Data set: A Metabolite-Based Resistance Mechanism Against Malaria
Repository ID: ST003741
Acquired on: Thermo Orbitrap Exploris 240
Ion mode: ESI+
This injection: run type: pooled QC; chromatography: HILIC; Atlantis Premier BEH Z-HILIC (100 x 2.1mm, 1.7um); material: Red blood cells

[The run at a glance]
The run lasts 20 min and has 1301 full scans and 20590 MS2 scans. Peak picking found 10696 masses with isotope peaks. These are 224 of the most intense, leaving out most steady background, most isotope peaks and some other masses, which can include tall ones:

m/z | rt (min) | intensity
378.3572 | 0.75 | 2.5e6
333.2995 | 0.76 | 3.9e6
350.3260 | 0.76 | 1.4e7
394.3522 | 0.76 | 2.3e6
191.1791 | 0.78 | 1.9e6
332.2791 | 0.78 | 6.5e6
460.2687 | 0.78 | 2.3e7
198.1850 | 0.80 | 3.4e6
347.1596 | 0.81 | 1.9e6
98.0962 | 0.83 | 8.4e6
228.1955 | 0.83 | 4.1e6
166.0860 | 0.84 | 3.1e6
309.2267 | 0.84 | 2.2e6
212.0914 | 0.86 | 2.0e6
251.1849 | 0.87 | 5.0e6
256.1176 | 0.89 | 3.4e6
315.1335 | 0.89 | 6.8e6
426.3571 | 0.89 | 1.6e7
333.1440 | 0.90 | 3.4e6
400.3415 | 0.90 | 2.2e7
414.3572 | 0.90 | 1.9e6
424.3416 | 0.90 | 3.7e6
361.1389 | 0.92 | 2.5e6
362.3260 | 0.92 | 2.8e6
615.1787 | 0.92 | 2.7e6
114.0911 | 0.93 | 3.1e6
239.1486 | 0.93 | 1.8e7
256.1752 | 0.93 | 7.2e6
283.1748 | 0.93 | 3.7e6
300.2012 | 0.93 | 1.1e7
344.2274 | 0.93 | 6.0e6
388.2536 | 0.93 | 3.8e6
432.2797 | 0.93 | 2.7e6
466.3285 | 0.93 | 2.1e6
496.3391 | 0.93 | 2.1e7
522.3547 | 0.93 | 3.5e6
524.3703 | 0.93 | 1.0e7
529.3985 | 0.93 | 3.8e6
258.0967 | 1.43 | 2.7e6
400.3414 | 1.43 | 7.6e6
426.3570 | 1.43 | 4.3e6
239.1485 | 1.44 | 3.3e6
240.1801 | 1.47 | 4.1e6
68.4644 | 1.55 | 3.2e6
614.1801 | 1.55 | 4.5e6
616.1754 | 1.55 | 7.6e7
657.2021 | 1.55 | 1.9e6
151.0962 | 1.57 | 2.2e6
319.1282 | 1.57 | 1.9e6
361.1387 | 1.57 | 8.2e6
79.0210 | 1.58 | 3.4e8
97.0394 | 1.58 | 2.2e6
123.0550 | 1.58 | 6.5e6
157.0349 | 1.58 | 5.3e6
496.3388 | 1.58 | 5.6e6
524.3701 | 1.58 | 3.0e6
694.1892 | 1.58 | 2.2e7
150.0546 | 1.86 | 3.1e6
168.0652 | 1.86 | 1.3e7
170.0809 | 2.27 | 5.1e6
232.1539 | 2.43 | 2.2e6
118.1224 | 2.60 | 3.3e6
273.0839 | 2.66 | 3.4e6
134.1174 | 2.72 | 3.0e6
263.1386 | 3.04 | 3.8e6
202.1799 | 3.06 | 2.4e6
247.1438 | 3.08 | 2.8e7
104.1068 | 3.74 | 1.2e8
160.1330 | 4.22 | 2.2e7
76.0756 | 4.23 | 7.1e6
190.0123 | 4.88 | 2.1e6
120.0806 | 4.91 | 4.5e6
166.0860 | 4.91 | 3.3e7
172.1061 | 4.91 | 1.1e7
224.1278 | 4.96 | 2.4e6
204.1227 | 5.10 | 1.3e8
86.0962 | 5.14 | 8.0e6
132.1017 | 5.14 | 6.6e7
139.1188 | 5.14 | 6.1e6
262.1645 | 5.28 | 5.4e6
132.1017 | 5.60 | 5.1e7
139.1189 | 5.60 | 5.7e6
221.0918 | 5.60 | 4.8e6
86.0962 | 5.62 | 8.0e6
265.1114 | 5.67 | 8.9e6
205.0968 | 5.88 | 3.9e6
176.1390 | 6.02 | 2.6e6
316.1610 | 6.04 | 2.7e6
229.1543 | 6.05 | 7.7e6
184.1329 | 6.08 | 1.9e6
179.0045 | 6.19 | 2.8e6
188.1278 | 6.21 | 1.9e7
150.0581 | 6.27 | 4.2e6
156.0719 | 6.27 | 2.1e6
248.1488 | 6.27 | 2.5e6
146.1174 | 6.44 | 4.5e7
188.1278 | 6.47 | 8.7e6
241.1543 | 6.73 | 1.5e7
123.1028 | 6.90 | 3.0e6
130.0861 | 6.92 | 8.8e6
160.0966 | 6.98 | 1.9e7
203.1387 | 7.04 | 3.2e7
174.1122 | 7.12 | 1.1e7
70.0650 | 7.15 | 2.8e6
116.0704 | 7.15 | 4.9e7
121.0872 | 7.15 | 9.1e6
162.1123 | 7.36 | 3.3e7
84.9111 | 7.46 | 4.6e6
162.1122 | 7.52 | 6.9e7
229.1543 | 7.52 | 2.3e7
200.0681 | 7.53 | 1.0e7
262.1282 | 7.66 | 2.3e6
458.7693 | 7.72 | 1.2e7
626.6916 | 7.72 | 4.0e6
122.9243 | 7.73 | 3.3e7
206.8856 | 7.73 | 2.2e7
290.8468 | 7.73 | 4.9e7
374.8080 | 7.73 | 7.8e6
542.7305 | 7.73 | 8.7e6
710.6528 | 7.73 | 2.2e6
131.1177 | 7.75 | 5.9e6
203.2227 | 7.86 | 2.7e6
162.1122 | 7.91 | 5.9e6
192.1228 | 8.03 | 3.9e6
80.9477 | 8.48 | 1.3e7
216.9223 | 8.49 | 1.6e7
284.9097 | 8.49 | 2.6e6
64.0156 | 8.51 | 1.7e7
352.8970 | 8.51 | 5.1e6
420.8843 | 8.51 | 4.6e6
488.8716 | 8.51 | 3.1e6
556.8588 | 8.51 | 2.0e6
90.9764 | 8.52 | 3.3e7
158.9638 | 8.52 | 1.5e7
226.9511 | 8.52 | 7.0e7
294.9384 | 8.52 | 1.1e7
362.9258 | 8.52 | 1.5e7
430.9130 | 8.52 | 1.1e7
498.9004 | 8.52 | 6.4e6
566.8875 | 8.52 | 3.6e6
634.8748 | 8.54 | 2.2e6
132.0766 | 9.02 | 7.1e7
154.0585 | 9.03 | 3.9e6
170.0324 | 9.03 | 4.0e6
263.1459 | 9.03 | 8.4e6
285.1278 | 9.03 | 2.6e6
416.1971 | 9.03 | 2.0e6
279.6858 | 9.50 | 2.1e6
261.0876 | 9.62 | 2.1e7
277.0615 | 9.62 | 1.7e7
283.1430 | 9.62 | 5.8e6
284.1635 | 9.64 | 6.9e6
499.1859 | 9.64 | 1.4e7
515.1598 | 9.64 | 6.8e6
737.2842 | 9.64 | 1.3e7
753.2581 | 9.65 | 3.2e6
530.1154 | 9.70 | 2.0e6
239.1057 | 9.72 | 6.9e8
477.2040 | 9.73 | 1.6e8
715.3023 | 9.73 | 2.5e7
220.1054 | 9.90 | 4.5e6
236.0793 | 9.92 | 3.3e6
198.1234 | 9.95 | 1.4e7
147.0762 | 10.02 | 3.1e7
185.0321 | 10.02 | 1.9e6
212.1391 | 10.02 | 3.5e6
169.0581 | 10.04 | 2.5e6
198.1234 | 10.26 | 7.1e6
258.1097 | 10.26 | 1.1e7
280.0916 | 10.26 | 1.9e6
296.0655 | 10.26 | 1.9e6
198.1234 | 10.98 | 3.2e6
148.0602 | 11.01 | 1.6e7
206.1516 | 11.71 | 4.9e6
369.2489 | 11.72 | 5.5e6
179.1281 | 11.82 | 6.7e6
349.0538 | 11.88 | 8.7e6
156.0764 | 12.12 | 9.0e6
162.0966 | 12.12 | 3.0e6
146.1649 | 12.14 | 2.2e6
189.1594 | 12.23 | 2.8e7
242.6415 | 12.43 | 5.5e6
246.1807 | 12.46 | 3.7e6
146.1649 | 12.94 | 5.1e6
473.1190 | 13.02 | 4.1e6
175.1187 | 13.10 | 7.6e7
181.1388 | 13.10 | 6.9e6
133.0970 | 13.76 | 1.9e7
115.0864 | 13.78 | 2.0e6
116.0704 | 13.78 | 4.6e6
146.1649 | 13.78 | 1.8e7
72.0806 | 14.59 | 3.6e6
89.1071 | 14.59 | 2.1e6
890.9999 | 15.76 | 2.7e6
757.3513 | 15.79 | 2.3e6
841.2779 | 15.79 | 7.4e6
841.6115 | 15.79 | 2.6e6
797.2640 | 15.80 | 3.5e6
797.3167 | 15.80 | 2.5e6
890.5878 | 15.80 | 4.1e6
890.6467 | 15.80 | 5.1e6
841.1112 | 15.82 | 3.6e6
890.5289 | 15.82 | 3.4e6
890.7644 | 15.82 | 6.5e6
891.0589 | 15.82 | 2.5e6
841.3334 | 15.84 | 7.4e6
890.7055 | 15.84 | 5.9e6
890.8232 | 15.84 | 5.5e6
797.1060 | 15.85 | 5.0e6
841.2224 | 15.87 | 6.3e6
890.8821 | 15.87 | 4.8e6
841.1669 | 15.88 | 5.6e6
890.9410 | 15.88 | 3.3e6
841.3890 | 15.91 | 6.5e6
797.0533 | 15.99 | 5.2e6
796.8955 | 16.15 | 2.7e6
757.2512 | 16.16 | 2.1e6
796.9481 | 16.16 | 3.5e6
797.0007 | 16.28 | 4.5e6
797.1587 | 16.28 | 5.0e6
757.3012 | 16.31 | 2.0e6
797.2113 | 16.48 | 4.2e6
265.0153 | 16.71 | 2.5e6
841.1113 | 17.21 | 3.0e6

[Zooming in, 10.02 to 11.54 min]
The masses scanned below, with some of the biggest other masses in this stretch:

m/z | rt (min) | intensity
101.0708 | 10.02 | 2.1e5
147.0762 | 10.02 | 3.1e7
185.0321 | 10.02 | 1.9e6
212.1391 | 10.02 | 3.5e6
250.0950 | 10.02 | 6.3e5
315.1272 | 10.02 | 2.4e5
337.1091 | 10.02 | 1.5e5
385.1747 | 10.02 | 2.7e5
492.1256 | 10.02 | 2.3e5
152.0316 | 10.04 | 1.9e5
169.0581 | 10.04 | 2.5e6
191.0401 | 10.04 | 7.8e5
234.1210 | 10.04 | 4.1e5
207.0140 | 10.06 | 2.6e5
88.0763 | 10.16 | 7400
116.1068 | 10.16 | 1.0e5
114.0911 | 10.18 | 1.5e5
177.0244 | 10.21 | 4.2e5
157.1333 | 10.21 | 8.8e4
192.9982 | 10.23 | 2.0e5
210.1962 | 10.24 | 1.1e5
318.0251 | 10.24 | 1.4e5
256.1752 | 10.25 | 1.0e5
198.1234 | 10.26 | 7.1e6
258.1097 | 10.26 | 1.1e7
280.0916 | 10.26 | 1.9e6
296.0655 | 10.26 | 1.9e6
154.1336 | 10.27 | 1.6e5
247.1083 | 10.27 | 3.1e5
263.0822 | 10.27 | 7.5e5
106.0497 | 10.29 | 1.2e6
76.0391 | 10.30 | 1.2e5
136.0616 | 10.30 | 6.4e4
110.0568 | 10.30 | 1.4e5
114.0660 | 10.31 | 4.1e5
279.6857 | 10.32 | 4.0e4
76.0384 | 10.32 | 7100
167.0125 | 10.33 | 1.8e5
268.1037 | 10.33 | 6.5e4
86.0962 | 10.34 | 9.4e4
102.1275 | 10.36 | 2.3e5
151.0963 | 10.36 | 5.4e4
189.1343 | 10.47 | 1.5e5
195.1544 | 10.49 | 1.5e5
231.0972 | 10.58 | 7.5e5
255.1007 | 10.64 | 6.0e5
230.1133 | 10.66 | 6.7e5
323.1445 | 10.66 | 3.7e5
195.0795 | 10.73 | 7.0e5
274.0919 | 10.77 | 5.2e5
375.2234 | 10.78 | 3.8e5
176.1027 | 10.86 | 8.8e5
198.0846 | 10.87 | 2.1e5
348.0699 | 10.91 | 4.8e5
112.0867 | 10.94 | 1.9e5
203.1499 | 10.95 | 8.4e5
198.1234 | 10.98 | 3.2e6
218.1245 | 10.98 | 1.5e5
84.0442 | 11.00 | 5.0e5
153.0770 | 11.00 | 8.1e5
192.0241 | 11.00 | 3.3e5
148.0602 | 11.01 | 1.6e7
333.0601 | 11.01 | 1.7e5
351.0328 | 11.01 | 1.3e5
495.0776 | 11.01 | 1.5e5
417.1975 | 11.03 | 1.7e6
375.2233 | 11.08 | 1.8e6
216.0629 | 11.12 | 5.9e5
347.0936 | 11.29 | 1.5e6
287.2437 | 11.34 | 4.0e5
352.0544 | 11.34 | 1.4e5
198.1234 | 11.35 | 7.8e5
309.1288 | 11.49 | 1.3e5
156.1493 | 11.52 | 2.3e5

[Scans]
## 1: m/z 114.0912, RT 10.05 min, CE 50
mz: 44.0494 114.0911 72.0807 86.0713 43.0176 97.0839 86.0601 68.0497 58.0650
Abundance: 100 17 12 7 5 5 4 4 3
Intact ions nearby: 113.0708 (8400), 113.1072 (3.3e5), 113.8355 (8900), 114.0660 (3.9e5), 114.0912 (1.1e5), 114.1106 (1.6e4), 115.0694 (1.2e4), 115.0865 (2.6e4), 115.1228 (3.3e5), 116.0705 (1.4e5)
Ion formula C6H12NO+; adduct and structure open.
Peak assignments:
  114.0911: C6H12NO+ (precursor)
  86.0601: C4H8NO+ loss of C2H4
  72.0807: C4H10N+ loss of C2H2O
  68.0497: C4H6N+ loss of C2H6O
  44.0494: C2H6N+ loss of C4H6O
  43.0176: C2H3O+ loss of C4H9N

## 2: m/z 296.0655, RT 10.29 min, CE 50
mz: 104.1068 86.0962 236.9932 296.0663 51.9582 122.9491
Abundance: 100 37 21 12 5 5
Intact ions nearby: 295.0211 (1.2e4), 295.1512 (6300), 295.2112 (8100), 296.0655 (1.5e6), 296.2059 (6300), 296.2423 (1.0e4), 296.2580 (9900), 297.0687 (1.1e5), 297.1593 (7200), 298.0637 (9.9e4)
[M+K]+ of C8H20NO6P, probably Glycero-3-phosphocholine, C[N+](C)(C)CCOP(=O)([O-])OCC(O)CO. Class: Glycerophospholipids.
Possible structures for C8H20NO6P [M+K]+ (probability):
  Glycero-3-phosphocholine, C[N+](C)(C)CCOP(=O)([O-])OCC(O)CO (0.87)
  none of these (0.13)
Peak assignments:
  296.0663: C8H20KNO6P+ (precursor)
  236.9932: C5H11KO6P+ loss of C3H9N
  104.1068: C5H14NO+ choline
  86.0962: C5H12N+

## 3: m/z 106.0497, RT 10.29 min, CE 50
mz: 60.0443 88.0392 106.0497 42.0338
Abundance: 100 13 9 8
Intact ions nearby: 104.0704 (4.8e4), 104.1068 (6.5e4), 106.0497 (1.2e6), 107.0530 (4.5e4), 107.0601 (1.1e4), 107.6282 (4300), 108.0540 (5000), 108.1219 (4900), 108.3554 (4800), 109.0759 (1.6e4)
[M+H]+ of C3H7NO3, probably SERINE, NC(CO)C(=O)O. Class: Carboxylic acids and derivatives.
Possible structures for C3H7NO3 [M+H]+ (probability):
  SERINE, NC(CO)C(=O)O (0.85)
  none of these (0.15)
Peak assignments:
  106.0497: C3H8NO3+ (precursor)
  88.0392: C3H6NO2+ loss of H2O
  60.0443: C2H6NO+ loss of CH2O2
  42.0338: C2H4N+ loss of CH2O2 + H2O

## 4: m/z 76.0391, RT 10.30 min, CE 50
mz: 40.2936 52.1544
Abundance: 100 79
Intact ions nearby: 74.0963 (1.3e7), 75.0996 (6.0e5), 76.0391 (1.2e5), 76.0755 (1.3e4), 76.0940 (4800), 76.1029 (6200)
Tentative composition C2H6NO2+. A better scan would help confirm this. Some main peaks are unassigned, so the spectrum may be mixed.

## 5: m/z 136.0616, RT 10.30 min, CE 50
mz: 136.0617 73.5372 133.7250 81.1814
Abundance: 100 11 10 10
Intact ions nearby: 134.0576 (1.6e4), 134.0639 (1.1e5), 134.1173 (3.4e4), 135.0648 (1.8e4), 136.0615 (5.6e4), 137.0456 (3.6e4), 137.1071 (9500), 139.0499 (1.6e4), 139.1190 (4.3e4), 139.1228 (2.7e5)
Ion formula C5H6N5+; adduct and structure open. A better scan would help confirm this.

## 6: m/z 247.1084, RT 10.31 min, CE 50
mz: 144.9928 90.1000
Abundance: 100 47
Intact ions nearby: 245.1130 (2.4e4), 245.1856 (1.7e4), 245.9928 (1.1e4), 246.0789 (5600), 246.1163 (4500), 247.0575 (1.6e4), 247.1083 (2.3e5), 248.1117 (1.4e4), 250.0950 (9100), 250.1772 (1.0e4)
Ion formula C8H20N2NaO3S+; adduct and structure open. Class: Organic sulfonic acids and derivatives. Another ion of the same compound would help confirm this.
Peak assignments:
  144.9928: C3H6NaO3S+ loss of C5H14N2

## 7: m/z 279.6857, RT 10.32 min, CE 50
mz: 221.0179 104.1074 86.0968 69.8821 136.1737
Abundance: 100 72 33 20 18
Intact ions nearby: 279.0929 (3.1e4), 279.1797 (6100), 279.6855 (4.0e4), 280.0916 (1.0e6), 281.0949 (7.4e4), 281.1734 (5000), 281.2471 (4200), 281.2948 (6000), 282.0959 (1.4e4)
Not annotated. The spectrum may be mixed.

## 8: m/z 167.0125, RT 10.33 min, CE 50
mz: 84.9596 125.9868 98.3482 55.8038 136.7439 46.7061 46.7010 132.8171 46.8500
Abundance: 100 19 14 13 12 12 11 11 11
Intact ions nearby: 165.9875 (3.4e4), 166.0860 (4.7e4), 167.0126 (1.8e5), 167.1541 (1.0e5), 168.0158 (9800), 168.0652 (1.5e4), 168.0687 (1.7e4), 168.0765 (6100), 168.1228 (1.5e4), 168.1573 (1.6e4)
Likely inorganic or metal-containing ion. A better scan would help confirm this.

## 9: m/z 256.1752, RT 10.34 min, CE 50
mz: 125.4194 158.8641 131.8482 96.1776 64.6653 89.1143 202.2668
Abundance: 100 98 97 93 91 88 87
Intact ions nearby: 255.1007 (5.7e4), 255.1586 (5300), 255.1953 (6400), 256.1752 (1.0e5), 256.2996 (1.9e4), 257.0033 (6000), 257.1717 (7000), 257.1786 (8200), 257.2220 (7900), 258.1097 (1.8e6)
Tentative composition C10H26NO6+. Another ion of the same compound would help confirm this. Some main peaks are unassigned, so the spectrum may be mixed.

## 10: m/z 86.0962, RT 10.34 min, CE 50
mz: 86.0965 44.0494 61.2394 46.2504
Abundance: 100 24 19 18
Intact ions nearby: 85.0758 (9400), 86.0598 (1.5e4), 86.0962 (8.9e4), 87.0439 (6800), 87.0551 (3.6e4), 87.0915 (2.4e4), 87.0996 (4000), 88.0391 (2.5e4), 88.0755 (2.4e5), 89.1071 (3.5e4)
Ion formula C5H12N+; adduct and structure open. A better scan would help confirm this.

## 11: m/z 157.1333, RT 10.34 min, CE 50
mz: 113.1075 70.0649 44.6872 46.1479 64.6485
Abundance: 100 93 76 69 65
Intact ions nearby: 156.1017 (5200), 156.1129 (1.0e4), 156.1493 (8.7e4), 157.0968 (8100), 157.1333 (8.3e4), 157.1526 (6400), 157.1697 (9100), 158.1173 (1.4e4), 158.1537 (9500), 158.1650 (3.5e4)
Likely formula C8H16N2O ([M+H]+, ion C8H17N2O+). Some main peaks are unassigned, so the spectrum may be mixed.

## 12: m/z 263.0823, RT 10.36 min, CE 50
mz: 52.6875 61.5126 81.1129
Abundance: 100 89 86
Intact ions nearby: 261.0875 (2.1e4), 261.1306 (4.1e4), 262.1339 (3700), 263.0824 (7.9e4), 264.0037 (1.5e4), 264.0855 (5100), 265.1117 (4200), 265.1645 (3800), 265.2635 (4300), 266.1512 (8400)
Tentative composition C8H20KN2O3S+. Another ion of the same compound would help confirm this. Some main peaks are unassigned, so the spectrum may be mixed.

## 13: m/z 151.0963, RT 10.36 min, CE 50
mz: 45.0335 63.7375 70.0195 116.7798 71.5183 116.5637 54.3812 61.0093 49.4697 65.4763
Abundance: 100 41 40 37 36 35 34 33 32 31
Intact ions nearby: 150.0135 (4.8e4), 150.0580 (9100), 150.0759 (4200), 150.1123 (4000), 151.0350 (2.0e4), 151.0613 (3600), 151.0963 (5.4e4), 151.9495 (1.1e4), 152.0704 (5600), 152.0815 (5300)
Likely formula C6H14O4 ([M+H]+, ion C6H15O4+). Some main peaks are unassigned, so the spectrum may be mixed.

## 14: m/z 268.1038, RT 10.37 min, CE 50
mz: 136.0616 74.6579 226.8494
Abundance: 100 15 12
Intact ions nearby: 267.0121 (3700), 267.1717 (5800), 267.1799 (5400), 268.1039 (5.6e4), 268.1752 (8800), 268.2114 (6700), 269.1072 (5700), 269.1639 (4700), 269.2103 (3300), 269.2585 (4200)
Ion formula C10H14N5O4+; adduct and structure open. A better scan would help confirm this.
Possible structures for C10H13N5O4 [M+H]+ (probability):
  2-(hydroxymethyl)-5-(2-imino-1H-purin-9-yl)oxolane-3,4-diol, N=c1nc2c(c[nH]1)ncn2C1OC(CO)C(O)C1O (0.14)
  2-(6-aminopurin-9-yl)oxane-3,4,5-triol, Nc1ncnc2c1ncn2C1OCC(O)C(O)C1O (0.04)
  Nc1nncc2c1ncn2C1OC(CO)C(O)C1O (0.04)
  Adenosine, Nc1ncnc2c1ncn2C1OC(CO)C(O)C1O (0.04)
  none of these (0.74)
Peak assignments:
  136.0616: C5H6N5+ loss of C5H8O4

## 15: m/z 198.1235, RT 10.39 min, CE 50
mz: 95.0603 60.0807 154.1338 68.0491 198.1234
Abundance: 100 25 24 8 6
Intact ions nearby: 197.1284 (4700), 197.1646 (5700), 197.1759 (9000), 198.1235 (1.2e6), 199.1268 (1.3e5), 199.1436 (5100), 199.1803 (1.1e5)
[M+H]+ of C9H15N3O2, probably Hercynine, C[N+](C)(C)C(Cc1cnc[nH]1)C(=O)[O-]. Class: Carboxylic acids and derivatives.
Possible structures for C9H15N3O2 [M+H]+ (probability):
  Hercynine, C[N+](C)(C)C(Cc1cnc[nH]1)C(=O)[O-] (0.71)
  none of these (0.29)
Peak assignments:
  198.1234: C9H16N3O2+ (precursor)
  154.1338: C8H16N3+ loss of CO2
  95.0603: C5H7N2+ loss of C4H9NO2
  68.0491: C4H6N+ loss of C5H10N2O2
  60.0807: C3H10N+ protonated trimethylamine

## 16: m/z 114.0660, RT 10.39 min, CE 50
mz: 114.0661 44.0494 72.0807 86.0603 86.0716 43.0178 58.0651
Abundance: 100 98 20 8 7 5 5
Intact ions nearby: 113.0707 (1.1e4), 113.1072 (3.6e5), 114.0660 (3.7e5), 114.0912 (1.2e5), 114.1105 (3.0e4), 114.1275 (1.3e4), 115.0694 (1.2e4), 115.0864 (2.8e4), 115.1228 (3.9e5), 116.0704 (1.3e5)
[M+H]+ of C4H7N3O, probably Creatinine, CN1CC(=O)NC1=N. Class: Carboxylic acids and derivatives.
Possible structures for C4H7N3O [M+H]+ (probability):
  Creatinine, CN1CC(=O)NC1=N (0.87)
  none of these (0.13)
Peak assignments:
  114.0661: C4H8N3O+ (precursor)
  86.0716: C3H8N3+ loss of CO
  58.0651: C3H8N+ loss of CN2O
  44.0494: C2H6N+ loss of C2H2N2O
  43.0178: C2H3O+ loss of C2H5N3

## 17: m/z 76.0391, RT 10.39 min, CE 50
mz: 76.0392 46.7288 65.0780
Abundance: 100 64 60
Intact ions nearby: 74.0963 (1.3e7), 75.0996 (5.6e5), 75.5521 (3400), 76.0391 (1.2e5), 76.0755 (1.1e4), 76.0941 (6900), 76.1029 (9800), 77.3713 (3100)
Tentative composition C2H6NO2+. A better scan would help confirm this. Some main peaks are unassigned, so the spectrum may be mixed.

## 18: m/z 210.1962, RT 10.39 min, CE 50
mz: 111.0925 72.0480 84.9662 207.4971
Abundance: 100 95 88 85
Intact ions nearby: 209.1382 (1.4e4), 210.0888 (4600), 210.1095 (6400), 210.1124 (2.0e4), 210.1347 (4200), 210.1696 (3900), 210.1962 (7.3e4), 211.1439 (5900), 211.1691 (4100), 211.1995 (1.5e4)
Ion formula C12H24N3+; adduct and structure open. A better scan would help confirm this. Some main peaks are unassigned, so the spectrum may be mixed.

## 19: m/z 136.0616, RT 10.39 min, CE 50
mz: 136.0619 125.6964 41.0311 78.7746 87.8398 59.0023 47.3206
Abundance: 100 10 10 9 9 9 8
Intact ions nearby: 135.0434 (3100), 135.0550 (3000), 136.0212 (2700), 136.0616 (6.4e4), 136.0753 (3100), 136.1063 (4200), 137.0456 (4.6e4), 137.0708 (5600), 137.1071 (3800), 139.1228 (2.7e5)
Ion formula C5H6N5+; adduct and structure open. A better scan would help confirm this.

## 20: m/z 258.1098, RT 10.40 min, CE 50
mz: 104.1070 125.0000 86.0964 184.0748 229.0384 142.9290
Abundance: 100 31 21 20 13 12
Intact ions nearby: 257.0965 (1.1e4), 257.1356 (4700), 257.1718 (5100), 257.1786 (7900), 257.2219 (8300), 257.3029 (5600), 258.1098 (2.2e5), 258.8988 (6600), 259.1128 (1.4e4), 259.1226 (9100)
Elutes with scan 2, and together they fit one molecule, C8H20NO6P, as [M+K]+ there and [M+H]+ here. Going by this scan only: Formula candidates: C8H21NO6P+, score 0.68; C10H21KNO4+, score 0.08. Under C8H21NO6P+: assigned ions: 125.0000 C2H6O4P+, 104.1070 C5H14NO+, 86.0964 C5H12N+. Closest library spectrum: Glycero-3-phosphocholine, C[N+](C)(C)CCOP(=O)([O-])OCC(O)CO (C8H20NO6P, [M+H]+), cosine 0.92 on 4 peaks; too weak to name it.

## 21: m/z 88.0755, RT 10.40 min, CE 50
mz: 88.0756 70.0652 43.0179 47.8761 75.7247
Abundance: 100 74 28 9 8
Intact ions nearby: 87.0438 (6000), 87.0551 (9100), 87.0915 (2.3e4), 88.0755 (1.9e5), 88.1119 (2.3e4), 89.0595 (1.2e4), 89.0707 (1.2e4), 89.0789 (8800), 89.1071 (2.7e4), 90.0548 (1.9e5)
Likely formula C4H9NO ([M+H]+, ion C4H10NO+).
Possible structures for C4H9NO [M+H]+ (probability):
  Dimethylacetamide, CC(=O)N(C)C (0.12)
  3-aminobutan-2-one, CC(=O)C(C)N (0.07)
  pyrrolidin-3-ol, OC1CCNC1 (0.04)
  2-(1-Aziridinyl)ethanol, OCCN1CC1 (0.03)
  none of these (0.74)
Peak assignments:
  88.0756: C4H10NO+ (precursor)
  70.0652: C4H8N+ loss of H2O
  43.0179: C2H3O+ loss of C2H7N

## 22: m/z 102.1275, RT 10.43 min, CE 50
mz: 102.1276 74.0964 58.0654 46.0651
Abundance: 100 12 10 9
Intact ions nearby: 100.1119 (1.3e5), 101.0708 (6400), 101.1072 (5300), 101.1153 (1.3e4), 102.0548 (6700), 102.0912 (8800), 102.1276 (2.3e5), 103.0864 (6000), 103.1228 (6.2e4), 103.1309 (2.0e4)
[M+H]+ of C6H15N, probably Triethylamine, CCN(CC)CC. Class: Organonitrogen compounds.
Possible structures for C6H15N [M+H]+ (probability):
  Triethylamine, CCN(CC)CC (0.71)
  none of these (0.29)
Peak assignments:
  102.1276: C6H16N+ (precursor)
  74.0964: C4H12N+ loss of C2H4
  58.0654: C3H8N+ loss of C3H8
  46.0651: C2H8N+ loss of C4H8

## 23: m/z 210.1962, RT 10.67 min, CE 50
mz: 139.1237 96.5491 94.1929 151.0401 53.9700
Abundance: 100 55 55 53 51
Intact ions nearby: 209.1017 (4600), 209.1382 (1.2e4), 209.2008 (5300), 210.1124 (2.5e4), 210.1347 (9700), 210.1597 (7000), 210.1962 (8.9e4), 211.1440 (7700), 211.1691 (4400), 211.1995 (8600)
Tentative composition C12H24N3+. A better scan would help confirm this. Some main peaks are unassigned, so the spectrum may be mixed.

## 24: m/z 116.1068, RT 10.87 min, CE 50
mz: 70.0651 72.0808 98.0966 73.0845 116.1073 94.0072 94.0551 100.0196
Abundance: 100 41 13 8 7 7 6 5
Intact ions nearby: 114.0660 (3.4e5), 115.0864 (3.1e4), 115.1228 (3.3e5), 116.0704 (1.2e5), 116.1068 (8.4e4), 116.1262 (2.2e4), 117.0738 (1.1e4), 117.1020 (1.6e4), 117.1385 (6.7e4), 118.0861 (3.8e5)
Ion formula C6H14NO+; adduct and structure open.
Peak assignments:
  116.1073: C6H14NO+ (precursor)
  98.0966: C6H12N+ loss of H2O
  72.0808: C4H10N+ loss of C2H4O
  70.0651: C4H8N+ loss of C2H6O

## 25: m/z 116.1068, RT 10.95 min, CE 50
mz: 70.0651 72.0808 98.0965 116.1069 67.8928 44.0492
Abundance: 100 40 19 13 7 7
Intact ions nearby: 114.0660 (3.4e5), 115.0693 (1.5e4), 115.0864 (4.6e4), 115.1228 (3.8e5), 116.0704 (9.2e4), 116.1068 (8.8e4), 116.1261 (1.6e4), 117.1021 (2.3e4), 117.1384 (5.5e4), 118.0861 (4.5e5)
Ion formula C6H14NO+; adduct and structure open.
Peak assignments:
  116.1069: C6H14NO+ (precursor)
  98.0965: C6H12N+ loss of H2O
  72.0808: C4H10N+ loss of C2H4O
  70.0651: C4H8N+ loss of C2H6O
  44.0492: C2H6N+ loss of C4H8O

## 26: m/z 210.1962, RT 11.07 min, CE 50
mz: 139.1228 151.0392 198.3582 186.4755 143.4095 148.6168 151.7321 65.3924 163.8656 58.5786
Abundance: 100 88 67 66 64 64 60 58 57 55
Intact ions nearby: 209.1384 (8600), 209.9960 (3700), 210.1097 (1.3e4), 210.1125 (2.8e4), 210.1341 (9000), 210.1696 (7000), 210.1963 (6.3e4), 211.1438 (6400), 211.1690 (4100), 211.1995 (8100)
Tentative composition C12H24N3+. A better scan would help confirm this. Some main peaks are unassigned, so the spectrum may be mixed.

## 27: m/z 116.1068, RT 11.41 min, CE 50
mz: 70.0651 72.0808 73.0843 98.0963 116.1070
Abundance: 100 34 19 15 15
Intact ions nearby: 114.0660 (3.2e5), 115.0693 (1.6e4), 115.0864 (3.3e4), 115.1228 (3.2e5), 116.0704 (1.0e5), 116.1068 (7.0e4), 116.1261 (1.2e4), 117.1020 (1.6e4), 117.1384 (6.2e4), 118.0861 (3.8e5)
Ion formula C6H14NO+; adduct and structure open.
Peak assignments:
  116.1070: C6H14NO+ (precursor)
  98.0963: C6H12N+ loss of H2O
  72.0808: C4H10N+ loss of C2H4O
  70.0651: C4H8N+ loss of C2H6O

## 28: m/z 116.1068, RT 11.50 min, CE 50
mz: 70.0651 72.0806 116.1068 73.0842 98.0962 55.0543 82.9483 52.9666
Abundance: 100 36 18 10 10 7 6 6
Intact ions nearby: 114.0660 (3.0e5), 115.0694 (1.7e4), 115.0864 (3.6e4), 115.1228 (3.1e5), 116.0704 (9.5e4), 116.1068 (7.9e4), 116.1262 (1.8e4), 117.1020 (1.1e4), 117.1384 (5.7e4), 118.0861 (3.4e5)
Ion formula C6H14NO+; adduct and structure open.
Peak assignments:
  116.1068: C6H14NO+ (precursor)
  98.0962: C6H12N+ loss of H2O
  72.0806: C4H10N+ loss of C2H4O
  70.0651: C4H8N+ loss of C2H6O
  55.0543: C4H7+ loss of C2H7NO

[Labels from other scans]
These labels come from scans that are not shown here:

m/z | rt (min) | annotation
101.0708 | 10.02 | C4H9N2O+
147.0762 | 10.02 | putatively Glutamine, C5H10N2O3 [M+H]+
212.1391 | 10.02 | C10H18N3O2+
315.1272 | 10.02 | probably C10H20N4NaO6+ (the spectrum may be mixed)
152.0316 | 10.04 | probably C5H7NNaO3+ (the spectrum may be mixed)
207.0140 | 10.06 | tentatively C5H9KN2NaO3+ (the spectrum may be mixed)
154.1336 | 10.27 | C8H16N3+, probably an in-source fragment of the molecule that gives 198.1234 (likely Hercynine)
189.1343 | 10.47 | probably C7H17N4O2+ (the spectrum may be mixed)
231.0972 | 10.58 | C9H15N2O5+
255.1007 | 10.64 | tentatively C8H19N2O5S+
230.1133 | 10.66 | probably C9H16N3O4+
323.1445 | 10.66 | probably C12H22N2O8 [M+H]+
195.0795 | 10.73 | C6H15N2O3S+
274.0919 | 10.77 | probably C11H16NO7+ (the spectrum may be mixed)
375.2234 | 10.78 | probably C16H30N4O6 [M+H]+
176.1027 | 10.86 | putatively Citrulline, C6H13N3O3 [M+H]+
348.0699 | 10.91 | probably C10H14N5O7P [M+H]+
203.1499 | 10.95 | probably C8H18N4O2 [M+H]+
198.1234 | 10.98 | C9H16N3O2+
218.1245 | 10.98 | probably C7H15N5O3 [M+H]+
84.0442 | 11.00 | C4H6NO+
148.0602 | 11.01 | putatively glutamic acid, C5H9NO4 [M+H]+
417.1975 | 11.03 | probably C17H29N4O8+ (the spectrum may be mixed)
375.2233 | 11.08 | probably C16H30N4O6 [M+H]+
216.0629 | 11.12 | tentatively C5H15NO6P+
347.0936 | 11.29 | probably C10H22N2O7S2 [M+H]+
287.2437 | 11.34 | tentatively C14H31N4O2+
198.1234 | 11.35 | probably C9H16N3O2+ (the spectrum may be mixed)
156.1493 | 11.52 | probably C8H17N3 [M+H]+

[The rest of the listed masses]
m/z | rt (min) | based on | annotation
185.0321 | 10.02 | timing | probably [M+K]+ of the molecule that gives 147.0762 (putatively Glutamine)
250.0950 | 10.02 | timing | probably [M+K]+ of the molecule that gives 212.1391 (C10H17N3O2)
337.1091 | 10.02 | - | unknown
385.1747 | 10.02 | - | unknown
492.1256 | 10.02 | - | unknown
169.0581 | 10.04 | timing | probably [M+Na]+ of the molecule that gives 147.0762 (putatively Glutamine)
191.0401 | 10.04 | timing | probably [M+2Na-H]+ of the molecule that gives 147.0762 (putatively Glutamine)
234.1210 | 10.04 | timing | probably [M+Na]+ of the molecule that gives 212.1391 (C10H17N3O2)
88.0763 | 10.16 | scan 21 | probably C4H9NO [M+H]+
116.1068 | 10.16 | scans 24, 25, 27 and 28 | C6H14NO+
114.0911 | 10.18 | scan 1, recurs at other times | C6H12NO+ (perhaps background, or a peak's tail)
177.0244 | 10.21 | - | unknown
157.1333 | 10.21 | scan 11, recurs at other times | probably C8H16N2O [M+H]+ (the spectrum may be mixed) (perhaps background, or a peak's tail)
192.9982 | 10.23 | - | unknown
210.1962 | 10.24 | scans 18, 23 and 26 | probably C12H24N3+ (the spectrum may be mixed)
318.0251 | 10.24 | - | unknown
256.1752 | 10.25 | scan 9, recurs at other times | tentatively C10H26NO6+ (the spectrum may be mixed) (perhaps background, or a peak's tail)
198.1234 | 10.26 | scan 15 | likely Hercynine, C9H15N3O2 [M+H]+
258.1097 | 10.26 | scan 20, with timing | probably [M+H]+ of the molecule that gives 296.0655 (likely Glycero-3-phosphocholine)
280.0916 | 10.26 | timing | probably [M+Na]+ of the molecule that gives 296.0655 (likely Glycero-3-phosphocholine)
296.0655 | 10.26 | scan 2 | likely Glycero-3-phosphocholine, C8H20NO6P [M+K]+
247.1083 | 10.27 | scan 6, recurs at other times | probably C8H20N2NaO3S+ (perhaps background, or a peak's tail)
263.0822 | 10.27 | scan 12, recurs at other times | tentatively C8H20KN2O3S+ (the spectrum may be mixed) (perhaps background, or a peak's tail)
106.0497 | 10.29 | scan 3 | likely SERINE, C3H7NO3 [M+H]+
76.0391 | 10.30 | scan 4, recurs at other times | tentatively C2H6NO2+ (the spectrum may be mixed) (perhaps background, or a peak's tail)
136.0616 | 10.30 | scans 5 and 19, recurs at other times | probably C5H6N5+ (perhaps background, or a peak's tail)
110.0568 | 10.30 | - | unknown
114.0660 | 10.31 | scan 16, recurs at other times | likely Creatinine, C4H7N3O [M+H]+ (perhaps background, or a peak's tail)
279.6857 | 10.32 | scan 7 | unknown
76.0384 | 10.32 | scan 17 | tentatively C2H6NO2+ (the spectrum may be mixed)
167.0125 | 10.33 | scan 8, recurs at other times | probably an inorganic or metal-containing ion (perhaps background, or a peak's tail)
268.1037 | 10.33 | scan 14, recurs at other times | probably C10H14N5O4+ (perhaps background, or a peak's tail)
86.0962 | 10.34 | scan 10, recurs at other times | probably C5H12N+ (perhaps background, or a peak's tail)
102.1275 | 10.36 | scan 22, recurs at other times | likely Triethylamine, C6H15N [M+H]+, usually a lab contaminant (perhaps background, or a peak's tail)
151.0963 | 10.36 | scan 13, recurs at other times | probably C6H14O4 [M+H]+ (the spectrum may be mixed) (perhaps background, or a peak's tail)
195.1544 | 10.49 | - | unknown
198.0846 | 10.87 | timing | probably [M+Na]+ of the molecule that gives 176.1027 (putatively Citrulline)
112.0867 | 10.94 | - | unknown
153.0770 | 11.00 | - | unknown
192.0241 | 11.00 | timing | probably [M+2Na-H]+ of the molecule that gives 148.0602 (putatively glutamic acid)
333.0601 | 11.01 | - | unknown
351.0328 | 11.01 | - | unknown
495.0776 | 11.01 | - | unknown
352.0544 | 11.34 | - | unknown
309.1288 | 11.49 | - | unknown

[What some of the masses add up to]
- At 10.02 min, 4 masses probably come from one molecule, putatively Glutamine (C5H10N2O3): 147.0762 [M+H]+, 169.0581 [M+Na]+, 185.0321 [M+K]+ and 191.0401 [M+2Na-H]+.
- At 10.02 min, 3 masses probably come from one molecule, C10H17N3O2: 212.1391 [M+H]+, 234.1210 [M+Na]+ and 250.0950 [M+K]+.
- At 10.26 min, 2 masses probably come from one molecule, likely Hercynine (C9H15N3O2): 198.1234 [M+H]+ and 154.1336 fragment.
- At 10.26 min, 3 masses probably come from one molecule, likely Glycero-3-phosphocholine (C8H20NO6P): 296.0655 [M+K]+, 258.1097 [M+H]+ and 280.0916 [M+Na]+.
- At 10.86 min, 2 masses probably come from one molecule, putatively Citrulline (C6H13N3O3): 176.1027 [M+H]+ and 198.0846 [M+Na]+.
- At 11.01 min, 2 masses probably come from one molecule, putatively glutamic acid (C5H9NO4): 148.0602 [M+H]+ and 192.0241 [M+2Na-H]+.